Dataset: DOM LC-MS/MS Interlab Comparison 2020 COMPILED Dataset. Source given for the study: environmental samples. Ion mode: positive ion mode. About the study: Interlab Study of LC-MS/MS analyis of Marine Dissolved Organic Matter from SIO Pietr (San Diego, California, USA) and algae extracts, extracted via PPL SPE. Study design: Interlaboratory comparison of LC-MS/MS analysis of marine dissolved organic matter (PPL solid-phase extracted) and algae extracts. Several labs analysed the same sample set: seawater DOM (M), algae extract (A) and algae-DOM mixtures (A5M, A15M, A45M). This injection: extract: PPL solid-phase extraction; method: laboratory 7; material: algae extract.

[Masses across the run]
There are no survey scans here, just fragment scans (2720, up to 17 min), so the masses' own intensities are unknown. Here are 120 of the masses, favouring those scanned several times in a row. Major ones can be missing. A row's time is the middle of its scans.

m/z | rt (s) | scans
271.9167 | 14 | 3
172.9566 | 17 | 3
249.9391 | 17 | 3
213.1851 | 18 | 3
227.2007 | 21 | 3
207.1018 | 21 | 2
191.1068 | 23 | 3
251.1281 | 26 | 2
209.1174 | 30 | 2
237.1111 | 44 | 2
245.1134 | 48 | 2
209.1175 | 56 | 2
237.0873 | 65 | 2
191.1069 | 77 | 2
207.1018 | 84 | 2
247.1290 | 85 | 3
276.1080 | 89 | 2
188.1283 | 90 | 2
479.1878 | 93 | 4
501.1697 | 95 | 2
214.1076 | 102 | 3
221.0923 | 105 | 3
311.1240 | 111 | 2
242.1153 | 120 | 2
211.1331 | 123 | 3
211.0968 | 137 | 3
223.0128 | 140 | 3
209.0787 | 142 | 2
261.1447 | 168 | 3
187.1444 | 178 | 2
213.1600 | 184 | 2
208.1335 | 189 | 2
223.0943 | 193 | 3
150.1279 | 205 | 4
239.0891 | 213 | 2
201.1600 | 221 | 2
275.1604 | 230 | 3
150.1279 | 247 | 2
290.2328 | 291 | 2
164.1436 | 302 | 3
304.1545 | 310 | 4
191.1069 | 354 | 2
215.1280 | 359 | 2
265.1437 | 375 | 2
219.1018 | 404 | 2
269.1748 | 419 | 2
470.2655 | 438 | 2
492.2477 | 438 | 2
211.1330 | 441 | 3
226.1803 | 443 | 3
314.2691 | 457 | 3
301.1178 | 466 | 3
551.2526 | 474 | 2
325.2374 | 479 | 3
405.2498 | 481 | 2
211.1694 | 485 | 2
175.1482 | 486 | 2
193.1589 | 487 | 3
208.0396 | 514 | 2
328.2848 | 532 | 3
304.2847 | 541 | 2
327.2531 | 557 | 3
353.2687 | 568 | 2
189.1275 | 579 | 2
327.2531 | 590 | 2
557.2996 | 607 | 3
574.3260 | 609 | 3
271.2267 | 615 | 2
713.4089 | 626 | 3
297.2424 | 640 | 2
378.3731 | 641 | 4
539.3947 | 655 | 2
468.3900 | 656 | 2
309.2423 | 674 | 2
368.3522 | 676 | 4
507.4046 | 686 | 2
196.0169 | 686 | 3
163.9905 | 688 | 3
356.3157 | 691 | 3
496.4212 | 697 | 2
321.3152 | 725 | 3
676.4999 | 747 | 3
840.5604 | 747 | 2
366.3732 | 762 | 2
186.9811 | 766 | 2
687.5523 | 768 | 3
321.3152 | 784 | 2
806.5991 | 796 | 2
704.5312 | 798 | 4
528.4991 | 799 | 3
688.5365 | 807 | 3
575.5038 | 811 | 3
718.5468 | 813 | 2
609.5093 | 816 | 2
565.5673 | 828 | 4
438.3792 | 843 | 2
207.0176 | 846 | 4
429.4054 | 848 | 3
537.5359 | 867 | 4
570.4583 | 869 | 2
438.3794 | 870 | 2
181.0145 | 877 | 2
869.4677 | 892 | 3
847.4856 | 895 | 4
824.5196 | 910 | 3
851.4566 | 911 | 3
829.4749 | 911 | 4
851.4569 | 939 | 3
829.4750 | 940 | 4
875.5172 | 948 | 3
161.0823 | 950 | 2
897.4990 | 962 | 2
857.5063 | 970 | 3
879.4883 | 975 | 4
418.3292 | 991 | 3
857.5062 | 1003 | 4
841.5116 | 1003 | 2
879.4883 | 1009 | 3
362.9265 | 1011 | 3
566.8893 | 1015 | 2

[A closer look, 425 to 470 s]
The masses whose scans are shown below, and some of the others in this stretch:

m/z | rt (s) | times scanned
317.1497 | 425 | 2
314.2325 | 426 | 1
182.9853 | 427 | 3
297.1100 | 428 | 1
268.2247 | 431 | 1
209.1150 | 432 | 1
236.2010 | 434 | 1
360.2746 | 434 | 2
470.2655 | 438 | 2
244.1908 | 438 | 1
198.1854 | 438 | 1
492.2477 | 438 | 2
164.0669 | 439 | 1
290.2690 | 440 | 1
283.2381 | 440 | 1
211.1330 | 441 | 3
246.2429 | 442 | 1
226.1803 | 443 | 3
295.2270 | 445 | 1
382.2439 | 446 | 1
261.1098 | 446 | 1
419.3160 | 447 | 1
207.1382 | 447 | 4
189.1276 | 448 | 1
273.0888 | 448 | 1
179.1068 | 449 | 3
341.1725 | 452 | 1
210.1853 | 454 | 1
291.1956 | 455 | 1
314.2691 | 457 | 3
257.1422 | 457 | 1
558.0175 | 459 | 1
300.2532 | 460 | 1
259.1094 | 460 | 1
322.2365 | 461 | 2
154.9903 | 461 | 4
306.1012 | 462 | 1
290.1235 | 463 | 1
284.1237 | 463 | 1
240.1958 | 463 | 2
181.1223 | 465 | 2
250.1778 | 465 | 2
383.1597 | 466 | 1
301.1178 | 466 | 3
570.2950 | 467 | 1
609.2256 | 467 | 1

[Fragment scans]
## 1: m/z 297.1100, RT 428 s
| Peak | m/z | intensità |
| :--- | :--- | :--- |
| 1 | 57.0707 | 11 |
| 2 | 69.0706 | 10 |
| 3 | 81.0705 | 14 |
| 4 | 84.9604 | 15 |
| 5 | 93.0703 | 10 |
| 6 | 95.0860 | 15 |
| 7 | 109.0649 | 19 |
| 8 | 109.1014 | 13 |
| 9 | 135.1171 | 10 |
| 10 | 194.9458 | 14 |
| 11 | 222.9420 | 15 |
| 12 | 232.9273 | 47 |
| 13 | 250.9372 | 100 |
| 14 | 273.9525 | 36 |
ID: Ion formula probably C13H22KO5+. This ion alone may not settle the call. Some main peaks are unassigned, so the spectrum may be mixed.

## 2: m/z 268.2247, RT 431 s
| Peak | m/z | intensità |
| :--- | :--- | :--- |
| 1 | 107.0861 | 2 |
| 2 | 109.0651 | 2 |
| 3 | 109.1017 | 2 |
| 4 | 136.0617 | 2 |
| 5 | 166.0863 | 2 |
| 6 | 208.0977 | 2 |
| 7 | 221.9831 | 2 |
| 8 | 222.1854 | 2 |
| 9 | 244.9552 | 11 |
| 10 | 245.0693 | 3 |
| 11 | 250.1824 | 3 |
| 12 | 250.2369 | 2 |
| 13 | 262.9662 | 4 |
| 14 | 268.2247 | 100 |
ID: No confident formula. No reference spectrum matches.

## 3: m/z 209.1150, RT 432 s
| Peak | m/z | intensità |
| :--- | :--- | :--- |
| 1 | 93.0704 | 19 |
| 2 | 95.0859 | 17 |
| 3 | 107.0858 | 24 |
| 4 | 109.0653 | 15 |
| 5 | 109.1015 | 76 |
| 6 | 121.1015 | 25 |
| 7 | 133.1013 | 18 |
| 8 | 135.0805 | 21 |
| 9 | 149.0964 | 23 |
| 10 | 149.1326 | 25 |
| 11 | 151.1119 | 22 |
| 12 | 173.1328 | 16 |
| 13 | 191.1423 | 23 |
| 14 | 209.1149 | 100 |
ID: Ion formula probably C10H18NaO3+. This scan alone may not settle the call. Estimated probability 0.86.

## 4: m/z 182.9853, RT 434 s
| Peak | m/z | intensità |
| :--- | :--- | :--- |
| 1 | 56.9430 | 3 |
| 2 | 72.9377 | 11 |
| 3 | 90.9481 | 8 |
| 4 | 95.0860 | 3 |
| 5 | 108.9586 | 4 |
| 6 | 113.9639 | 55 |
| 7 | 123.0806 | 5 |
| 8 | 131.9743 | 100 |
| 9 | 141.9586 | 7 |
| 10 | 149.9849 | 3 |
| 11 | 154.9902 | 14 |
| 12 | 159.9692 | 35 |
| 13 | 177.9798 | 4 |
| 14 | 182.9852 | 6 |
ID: Reads as iron adduct ion (FeC5H7N2O2+). This scan alone may not settle the call. Estimated probability 0.91.

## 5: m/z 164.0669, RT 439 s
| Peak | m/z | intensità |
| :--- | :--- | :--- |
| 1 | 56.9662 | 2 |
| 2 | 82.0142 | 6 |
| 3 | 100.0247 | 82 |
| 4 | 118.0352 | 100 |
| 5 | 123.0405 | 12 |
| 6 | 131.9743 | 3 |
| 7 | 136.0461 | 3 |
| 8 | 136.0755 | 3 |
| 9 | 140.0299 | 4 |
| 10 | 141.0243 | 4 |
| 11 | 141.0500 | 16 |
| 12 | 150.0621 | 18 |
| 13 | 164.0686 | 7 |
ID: Reads as magnesium adduct ion (MgC6H10N3O+). Estimated probability 0.56.

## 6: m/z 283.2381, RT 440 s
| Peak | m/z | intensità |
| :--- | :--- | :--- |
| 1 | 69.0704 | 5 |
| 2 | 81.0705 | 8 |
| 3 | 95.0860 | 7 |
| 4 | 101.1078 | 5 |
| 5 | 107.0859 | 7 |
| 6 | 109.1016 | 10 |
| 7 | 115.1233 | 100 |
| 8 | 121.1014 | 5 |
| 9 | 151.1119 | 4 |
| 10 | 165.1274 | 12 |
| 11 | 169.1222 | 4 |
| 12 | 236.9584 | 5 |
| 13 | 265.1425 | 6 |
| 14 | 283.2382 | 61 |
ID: Likely formula C16H30N2O2 ([M+H]+, ion C16H31N2O2+). Estimated probability 0.77.

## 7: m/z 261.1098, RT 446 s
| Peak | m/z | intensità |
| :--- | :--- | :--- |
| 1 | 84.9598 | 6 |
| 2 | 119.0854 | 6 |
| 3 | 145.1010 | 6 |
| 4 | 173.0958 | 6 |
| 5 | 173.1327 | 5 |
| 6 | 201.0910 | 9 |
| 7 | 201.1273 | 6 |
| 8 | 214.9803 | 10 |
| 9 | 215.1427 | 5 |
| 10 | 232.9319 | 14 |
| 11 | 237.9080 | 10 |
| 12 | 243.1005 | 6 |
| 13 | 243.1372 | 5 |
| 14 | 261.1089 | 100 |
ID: Losses from the precursor: H2O to 243.1005. Fragments with one fitting formula: 119.0854 C9H11+. No confident formula. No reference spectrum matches.

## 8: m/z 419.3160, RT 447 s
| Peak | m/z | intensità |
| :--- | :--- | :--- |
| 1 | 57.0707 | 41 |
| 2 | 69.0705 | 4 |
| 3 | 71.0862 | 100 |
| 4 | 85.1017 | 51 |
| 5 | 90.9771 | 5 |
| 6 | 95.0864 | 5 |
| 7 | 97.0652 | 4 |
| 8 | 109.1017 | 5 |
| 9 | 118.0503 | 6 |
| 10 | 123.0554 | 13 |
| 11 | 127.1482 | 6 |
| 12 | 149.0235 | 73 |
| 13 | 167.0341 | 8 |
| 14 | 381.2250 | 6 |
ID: Likely formula C26H42O4 ([M+H]+, ion C26H43O4+). Estimated probability 0.96. Class: Benzene and substituted derivatives.

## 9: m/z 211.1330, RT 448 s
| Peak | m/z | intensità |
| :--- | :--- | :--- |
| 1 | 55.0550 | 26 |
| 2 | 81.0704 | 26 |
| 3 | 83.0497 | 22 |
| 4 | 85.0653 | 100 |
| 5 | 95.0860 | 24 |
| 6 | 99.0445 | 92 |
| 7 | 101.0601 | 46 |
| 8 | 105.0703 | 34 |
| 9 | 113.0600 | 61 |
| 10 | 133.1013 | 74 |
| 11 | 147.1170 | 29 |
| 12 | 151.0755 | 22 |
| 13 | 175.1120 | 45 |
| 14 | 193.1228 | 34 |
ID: The ion is C12H19O3+. Estimated probability 1.00.

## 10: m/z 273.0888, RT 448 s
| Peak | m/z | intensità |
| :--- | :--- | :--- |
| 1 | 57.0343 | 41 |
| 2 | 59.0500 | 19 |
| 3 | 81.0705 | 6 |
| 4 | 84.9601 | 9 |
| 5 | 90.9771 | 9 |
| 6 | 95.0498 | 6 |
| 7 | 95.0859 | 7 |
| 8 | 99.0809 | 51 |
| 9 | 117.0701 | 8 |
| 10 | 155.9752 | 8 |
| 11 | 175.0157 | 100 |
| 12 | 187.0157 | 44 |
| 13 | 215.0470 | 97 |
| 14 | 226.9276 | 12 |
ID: Ion formula probably C12H18O5P+. This scan alone may not settle the call. Estimated probability 0.69.

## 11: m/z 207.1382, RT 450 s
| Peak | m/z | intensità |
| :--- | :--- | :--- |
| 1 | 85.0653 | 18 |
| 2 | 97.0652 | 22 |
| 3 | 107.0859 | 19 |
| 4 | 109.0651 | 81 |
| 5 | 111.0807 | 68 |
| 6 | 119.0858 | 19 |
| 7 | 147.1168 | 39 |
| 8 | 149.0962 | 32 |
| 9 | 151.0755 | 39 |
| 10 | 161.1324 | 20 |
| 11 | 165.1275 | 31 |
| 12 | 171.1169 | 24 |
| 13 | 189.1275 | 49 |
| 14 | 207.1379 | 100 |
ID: The ion is C13H19O2+. Estimated probability 1.00.
Chance of each structure for C13H18O2 [M+H]+:
- 4-Oxo-b-ionone, CC(=O)C=CC1=C(C)C(=O)CCC1(C)C (6%)
- CC1=CCC2(O1)C(C)=CC(=O)CC2(C)C (4%)
- 3,5,5-trimethyl-4-[(E)-3-oxobut-1-enyl]cyclohex-3-en-1-one, CC(=O)C=CC1=C(C)CC(=O)CC1(C)C (4%)
- something else (86%)

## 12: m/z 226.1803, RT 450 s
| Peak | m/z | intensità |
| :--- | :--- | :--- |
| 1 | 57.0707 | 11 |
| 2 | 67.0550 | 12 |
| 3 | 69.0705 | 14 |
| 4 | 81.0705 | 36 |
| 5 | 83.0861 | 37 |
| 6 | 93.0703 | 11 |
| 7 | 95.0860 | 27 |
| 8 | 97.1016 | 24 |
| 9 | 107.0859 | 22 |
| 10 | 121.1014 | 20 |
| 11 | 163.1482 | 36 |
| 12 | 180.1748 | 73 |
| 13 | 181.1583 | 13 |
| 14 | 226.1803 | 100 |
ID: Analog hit: FA 13:1;O2 | [M+H-H2O]+ | delta -0.9840 | +HN -O. 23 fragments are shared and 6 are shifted. Ion formula C13H24NO2+. Reads as O replaced by NH (such as acid to amide). The link is tentative.

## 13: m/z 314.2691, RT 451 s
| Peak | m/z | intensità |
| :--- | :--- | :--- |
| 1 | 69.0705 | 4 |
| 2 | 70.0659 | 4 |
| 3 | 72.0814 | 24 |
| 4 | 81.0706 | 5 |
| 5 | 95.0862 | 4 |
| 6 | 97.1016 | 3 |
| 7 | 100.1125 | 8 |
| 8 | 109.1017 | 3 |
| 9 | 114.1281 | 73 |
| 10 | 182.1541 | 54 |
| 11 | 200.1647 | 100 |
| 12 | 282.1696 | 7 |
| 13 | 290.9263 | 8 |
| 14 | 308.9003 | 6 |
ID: The ion is C18H36NO3+. Estimated probability 0.99.

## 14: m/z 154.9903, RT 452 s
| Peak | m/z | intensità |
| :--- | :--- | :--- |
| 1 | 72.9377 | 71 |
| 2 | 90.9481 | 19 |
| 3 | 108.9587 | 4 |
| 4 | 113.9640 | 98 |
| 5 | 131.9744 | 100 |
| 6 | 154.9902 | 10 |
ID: Likely inorganic or metal-containing ion. Estimated probability 0.80.

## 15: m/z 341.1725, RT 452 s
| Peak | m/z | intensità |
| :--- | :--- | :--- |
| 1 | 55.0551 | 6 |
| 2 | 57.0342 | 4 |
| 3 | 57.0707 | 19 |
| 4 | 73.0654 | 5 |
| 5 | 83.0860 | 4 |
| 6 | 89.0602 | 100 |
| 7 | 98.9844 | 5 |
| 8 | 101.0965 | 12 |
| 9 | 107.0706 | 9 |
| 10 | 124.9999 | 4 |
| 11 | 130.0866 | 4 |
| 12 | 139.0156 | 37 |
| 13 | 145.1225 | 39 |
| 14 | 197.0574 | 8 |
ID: Ion formula probably C14H30O7P+. Estimated probability 0.75.

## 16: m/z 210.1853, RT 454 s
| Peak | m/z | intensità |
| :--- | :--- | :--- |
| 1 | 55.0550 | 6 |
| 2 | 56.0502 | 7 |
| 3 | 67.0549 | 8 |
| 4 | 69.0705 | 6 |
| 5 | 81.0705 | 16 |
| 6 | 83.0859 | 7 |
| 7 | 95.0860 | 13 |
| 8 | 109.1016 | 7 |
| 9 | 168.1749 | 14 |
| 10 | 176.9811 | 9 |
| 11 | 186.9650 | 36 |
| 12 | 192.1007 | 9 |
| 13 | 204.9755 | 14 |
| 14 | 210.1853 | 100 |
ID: Losses from the precursor: C2H2O to 168.1749. Ion formula probably C13H24NO+. Estimated probability 0.61.

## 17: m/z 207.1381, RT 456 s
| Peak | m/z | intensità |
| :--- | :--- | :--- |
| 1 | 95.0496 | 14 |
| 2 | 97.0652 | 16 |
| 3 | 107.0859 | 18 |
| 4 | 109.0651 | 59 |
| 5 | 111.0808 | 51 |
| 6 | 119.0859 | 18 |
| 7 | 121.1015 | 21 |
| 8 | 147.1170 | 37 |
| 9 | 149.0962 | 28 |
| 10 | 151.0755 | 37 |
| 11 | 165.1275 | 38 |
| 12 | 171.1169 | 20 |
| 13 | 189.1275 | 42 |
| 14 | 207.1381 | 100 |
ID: The ion is C13H19O2+. Estimated probability 1.00.
Chance of each structure for C13H18O2 [M+H]+:
- 4-Oxo-b-ionone, CC(=O)C=CC1=C(C)C(=O)CCC1(C)C (6%)
- CC1=CCC2(O1)C(C)=CC(=O)CC2(C)C (4%)
- 3,5,5-trimethyl-4-[(E)-3-oxobut-1-enyl]cyclohex-3-en-1-one, CC(=O)C=CC1=C(C)CC(=O)CC1(C)C (4%)
- something else (86%)

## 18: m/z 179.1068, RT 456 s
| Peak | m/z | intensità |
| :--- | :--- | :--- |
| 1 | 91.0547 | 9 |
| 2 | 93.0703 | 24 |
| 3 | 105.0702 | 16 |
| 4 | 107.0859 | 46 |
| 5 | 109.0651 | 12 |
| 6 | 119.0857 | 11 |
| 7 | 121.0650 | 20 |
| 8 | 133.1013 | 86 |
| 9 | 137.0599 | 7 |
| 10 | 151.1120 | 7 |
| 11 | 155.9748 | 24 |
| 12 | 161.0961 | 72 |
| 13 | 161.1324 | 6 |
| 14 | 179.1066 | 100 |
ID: Likely formula C11H14O2 ([M+H]+, ion C11H15O2+). Estimated probability 0.76.
Chance of each structure:
- Loliolide, CC1(C)CC(O)CC2(C)OC(=O)C=C12 as [M+H-H2O]+ (19%)
- 4a,7-dimethyl-6,8a-dihydro-5H-chromen-2-one, CC1=CC2OC(=O)C=CC2(C)CC1 as [M+H]+ (4%)
- something else (77%)

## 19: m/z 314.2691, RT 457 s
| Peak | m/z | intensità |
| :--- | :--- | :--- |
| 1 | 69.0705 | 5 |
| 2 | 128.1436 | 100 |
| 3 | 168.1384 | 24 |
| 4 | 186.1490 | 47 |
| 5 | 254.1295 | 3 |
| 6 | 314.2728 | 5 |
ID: The ion is C18H36NO3+. Estimated probability 0.99.

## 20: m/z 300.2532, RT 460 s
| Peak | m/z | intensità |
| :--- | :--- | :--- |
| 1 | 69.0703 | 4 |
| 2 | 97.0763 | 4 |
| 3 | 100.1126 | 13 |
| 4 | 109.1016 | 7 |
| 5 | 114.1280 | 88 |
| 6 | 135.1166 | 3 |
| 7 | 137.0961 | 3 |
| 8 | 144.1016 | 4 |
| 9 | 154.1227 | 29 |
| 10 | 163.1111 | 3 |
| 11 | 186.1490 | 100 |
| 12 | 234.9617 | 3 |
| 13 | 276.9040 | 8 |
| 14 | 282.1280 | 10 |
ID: Ion formula probably C17H34NO3+. Estimated probability 0.86.

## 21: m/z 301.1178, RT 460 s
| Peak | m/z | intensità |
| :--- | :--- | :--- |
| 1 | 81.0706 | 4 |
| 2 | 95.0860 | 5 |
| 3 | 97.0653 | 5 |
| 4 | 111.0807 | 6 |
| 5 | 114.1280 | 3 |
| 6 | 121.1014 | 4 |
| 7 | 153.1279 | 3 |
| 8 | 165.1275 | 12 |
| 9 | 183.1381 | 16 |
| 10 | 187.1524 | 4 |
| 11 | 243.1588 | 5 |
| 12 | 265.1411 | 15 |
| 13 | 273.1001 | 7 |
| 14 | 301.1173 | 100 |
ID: Losses from the precursor: HCl to 265.1411. Likely formula C13H23ClO4 ([M+Na]+, ion C13H23ClNaO4+). Estimated probability 0.90.

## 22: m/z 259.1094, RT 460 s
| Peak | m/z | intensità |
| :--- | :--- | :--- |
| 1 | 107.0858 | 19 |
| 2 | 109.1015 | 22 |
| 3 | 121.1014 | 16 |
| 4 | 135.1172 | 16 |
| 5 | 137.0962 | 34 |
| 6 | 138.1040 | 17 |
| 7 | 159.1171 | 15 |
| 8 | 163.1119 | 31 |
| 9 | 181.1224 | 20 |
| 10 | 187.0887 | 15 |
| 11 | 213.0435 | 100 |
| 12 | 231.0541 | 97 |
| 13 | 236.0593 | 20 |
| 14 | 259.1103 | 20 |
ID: Fragments with one fitting formula: 163.1119 C11H15O+, 137.0962 C9H13O+, 135.1172 C10H15+, 109.1015 C8H13+, 107.0858 C8H11+. No confident formula. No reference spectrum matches.

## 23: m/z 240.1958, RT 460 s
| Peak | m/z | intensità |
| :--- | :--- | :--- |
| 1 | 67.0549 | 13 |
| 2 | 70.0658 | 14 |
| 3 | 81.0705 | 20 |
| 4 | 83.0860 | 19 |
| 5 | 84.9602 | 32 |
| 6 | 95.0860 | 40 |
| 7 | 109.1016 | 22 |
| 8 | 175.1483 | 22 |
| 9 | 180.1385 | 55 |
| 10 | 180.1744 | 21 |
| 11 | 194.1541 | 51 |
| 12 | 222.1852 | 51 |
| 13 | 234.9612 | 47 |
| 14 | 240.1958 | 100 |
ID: Ion formula probably C14H26NO2+. Estimated probability 0.81.

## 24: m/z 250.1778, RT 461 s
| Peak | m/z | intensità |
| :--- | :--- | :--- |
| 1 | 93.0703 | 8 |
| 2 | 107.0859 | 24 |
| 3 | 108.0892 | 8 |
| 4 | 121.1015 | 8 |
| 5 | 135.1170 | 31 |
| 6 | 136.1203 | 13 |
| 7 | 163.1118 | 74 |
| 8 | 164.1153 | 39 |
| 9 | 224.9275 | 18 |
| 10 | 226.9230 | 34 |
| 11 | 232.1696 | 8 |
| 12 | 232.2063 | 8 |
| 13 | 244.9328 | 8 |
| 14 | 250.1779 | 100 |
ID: [M+Na]+ of C13H25NO2; best candidate, uncertain: 1-(heptan-2-ylamino)cyclopentane-1-carboxylic acid, CCCCCC(C)NC1(C(=O)O)CCCC1. This ion alone may not settle the call. Estimated probability 0.50.

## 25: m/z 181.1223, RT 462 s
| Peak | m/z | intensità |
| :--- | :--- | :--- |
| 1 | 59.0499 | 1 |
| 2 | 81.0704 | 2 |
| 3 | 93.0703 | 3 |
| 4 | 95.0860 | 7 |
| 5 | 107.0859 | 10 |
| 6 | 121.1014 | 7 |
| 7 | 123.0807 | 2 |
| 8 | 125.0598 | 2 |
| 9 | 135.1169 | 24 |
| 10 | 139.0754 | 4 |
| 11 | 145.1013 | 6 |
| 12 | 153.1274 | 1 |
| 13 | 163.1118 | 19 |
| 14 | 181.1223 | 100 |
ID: [M+H]+ of Dihydroactinidiolide (C11H16O2); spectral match. C1=C2C(C)(C)CCCC2(C)OC1=O. Class: Benzofurans.

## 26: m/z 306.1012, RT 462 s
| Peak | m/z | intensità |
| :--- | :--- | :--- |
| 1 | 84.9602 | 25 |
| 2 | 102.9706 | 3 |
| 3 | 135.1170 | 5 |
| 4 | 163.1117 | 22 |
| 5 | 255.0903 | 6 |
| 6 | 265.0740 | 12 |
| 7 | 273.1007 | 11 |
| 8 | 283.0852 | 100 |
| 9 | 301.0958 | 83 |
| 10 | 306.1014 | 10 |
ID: Fragments with one fitting formula: 163.1117 C11H15O+, 135.1170 C10H15+. No confident formula. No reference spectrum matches.

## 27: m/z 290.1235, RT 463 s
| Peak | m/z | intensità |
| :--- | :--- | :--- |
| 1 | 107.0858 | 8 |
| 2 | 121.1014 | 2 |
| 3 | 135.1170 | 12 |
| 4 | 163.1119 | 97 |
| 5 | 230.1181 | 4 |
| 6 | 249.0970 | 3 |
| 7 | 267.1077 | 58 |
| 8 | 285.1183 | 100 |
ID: No confident formula. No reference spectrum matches.

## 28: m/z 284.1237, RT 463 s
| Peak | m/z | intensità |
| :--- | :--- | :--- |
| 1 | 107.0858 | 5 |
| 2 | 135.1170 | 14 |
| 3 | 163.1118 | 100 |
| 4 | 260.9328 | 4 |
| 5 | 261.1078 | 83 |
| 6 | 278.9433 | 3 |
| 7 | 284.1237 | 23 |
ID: No confident formula. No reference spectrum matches.

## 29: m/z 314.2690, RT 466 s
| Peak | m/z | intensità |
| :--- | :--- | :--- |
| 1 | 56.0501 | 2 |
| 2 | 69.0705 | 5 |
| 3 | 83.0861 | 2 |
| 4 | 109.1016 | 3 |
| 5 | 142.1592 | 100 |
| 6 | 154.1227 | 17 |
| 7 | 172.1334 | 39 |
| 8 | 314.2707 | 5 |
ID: The ion is C18H36NO3+. Estimated probability 0.99.

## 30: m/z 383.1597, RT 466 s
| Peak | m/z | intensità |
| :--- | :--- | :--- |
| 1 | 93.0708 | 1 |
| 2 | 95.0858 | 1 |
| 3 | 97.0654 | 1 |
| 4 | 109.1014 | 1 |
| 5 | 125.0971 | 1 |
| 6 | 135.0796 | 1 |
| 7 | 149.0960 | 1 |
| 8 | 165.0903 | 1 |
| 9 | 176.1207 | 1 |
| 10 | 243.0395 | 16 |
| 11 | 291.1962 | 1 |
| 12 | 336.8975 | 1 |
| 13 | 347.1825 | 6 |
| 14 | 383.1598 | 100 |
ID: Fragments with one fitting formula: 109.1014 C8H13+, 97.0654 C6H9O+, 95.0858 C7H11+. No confident formula. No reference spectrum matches.

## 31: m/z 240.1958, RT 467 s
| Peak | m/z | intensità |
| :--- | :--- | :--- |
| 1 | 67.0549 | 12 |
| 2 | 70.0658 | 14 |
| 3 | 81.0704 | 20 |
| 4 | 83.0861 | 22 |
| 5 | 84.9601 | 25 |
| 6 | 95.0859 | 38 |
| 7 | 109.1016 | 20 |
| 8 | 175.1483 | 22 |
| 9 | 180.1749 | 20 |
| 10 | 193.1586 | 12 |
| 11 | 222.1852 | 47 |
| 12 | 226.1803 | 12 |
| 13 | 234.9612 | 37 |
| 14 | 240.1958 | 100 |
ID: Losses from the precursor: H2O to 222.1852, C2H4O2 to 180.1749. Ion formula probably C14H26NO2+. Estimated probability 0.81.

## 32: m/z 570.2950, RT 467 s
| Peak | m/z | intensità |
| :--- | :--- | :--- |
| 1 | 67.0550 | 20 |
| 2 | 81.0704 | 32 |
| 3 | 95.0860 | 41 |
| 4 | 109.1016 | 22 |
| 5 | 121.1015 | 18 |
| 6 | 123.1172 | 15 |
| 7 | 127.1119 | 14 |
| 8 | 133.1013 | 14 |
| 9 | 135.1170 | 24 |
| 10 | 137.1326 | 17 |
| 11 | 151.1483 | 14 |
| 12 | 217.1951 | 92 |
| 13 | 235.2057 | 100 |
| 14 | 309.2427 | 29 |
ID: Likely formula C25H44O11S ([M+NH4]+, ion C25H48NO11S+). Estimated probability 0.86.

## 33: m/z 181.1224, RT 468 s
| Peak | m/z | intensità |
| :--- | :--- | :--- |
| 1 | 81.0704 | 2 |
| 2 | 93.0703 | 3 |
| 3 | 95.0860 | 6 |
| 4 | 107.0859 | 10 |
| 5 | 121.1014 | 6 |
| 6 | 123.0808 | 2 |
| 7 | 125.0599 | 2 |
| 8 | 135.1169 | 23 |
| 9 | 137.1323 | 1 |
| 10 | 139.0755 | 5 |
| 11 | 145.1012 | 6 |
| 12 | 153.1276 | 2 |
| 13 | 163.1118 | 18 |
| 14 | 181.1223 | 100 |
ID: [M+H]+ of Dihydroactinidiolide (C11H16O2); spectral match. CC1(C)CCCC2(C)OC(=O)C=C12. Compound class: Organoheterocyclic compounds > Benzofurans.

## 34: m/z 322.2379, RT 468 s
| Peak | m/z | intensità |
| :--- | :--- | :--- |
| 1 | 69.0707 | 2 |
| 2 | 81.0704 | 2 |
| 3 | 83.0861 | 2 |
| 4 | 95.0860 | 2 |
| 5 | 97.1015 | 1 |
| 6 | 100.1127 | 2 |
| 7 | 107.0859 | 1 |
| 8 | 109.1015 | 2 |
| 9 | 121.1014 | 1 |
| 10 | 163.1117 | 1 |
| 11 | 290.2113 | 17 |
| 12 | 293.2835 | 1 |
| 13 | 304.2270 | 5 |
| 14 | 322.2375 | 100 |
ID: Losses from the precursor: H2O to 304.2270, CH4O to 290.2113. The ion is C19H32NO3+.

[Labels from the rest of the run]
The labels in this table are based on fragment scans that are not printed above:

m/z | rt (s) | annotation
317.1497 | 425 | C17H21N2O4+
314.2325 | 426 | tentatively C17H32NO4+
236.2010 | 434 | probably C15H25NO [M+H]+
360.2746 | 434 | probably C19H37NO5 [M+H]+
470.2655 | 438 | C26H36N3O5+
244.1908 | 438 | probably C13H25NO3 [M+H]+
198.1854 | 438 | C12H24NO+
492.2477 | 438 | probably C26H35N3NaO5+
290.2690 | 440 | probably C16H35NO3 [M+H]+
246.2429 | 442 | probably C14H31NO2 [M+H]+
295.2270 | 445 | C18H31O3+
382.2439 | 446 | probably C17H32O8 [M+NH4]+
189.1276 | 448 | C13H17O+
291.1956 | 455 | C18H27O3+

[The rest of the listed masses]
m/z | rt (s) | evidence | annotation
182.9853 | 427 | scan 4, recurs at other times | probably an iron adduct ion (perhaps background, or a peak's tail)
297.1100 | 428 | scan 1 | tentatively C13H22KO5+ (the spectrum may be mixed)
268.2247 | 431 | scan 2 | no label
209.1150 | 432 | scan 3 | tentatively C10H18NaO3+
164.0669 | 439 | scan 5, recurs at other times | probably a magnesium adduct ion (perhaps background, or a peak's tail)
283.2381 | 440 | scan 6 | probably C16H30N2O2 [M+H]+
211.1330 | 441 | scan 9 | C12H19O3+
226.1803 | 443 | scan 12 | C13H24NO2+
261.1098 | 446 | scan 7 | no label
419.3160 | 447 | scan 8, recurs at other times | probably C26H42O4 [M+H]+ (perhaps background, or a peak's tail)
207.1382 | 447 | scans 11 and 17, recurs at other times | C13H19O2+ (perhaps background, or a peak's tail)
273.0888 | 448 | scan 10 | tentatively C12H18O5P+
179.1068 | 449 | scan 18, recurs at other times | probably C11H14O2 [M+H]+ (perhaps background, or a peak's tail)
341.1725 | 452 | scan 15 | tentatively C14H30O7P+
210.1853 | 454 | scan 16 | tentatively C13H24NO+
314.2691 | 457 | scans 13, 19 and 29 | C18H36NO3+
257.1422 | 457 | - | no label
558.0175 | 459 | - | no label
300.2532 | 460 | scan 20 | tentatively C17H34NO3+
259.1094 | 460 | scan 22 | no label
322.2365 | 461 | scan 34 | probably C19H32NO3+
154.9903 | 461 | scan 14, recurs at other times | probably an inorganic or metal-containing ion (perhaps background, or a peak's tail)
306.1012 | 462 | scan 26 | no label
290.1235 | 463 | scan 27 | no label
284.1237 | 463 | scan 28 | no label
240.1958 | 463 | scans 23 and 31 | tentatively C14H26NO2+
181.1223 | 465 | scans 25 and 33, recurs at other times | putatively Dihydroactinidiolide, C11H16O2 [M+H]+ (perhaps background, or a peak's tail)
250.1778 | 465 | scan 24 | tentatively 1-(heptan-2-ylamino)cyclopentane-1-carboxylic acid, C13H25NO2 [M+Na]+
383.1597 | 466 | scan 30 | no label
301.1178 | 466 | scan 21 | probably C13H23ClO4 [M+Na]+
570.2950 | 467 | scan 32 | probably C25H44O11S [M+NH4]+
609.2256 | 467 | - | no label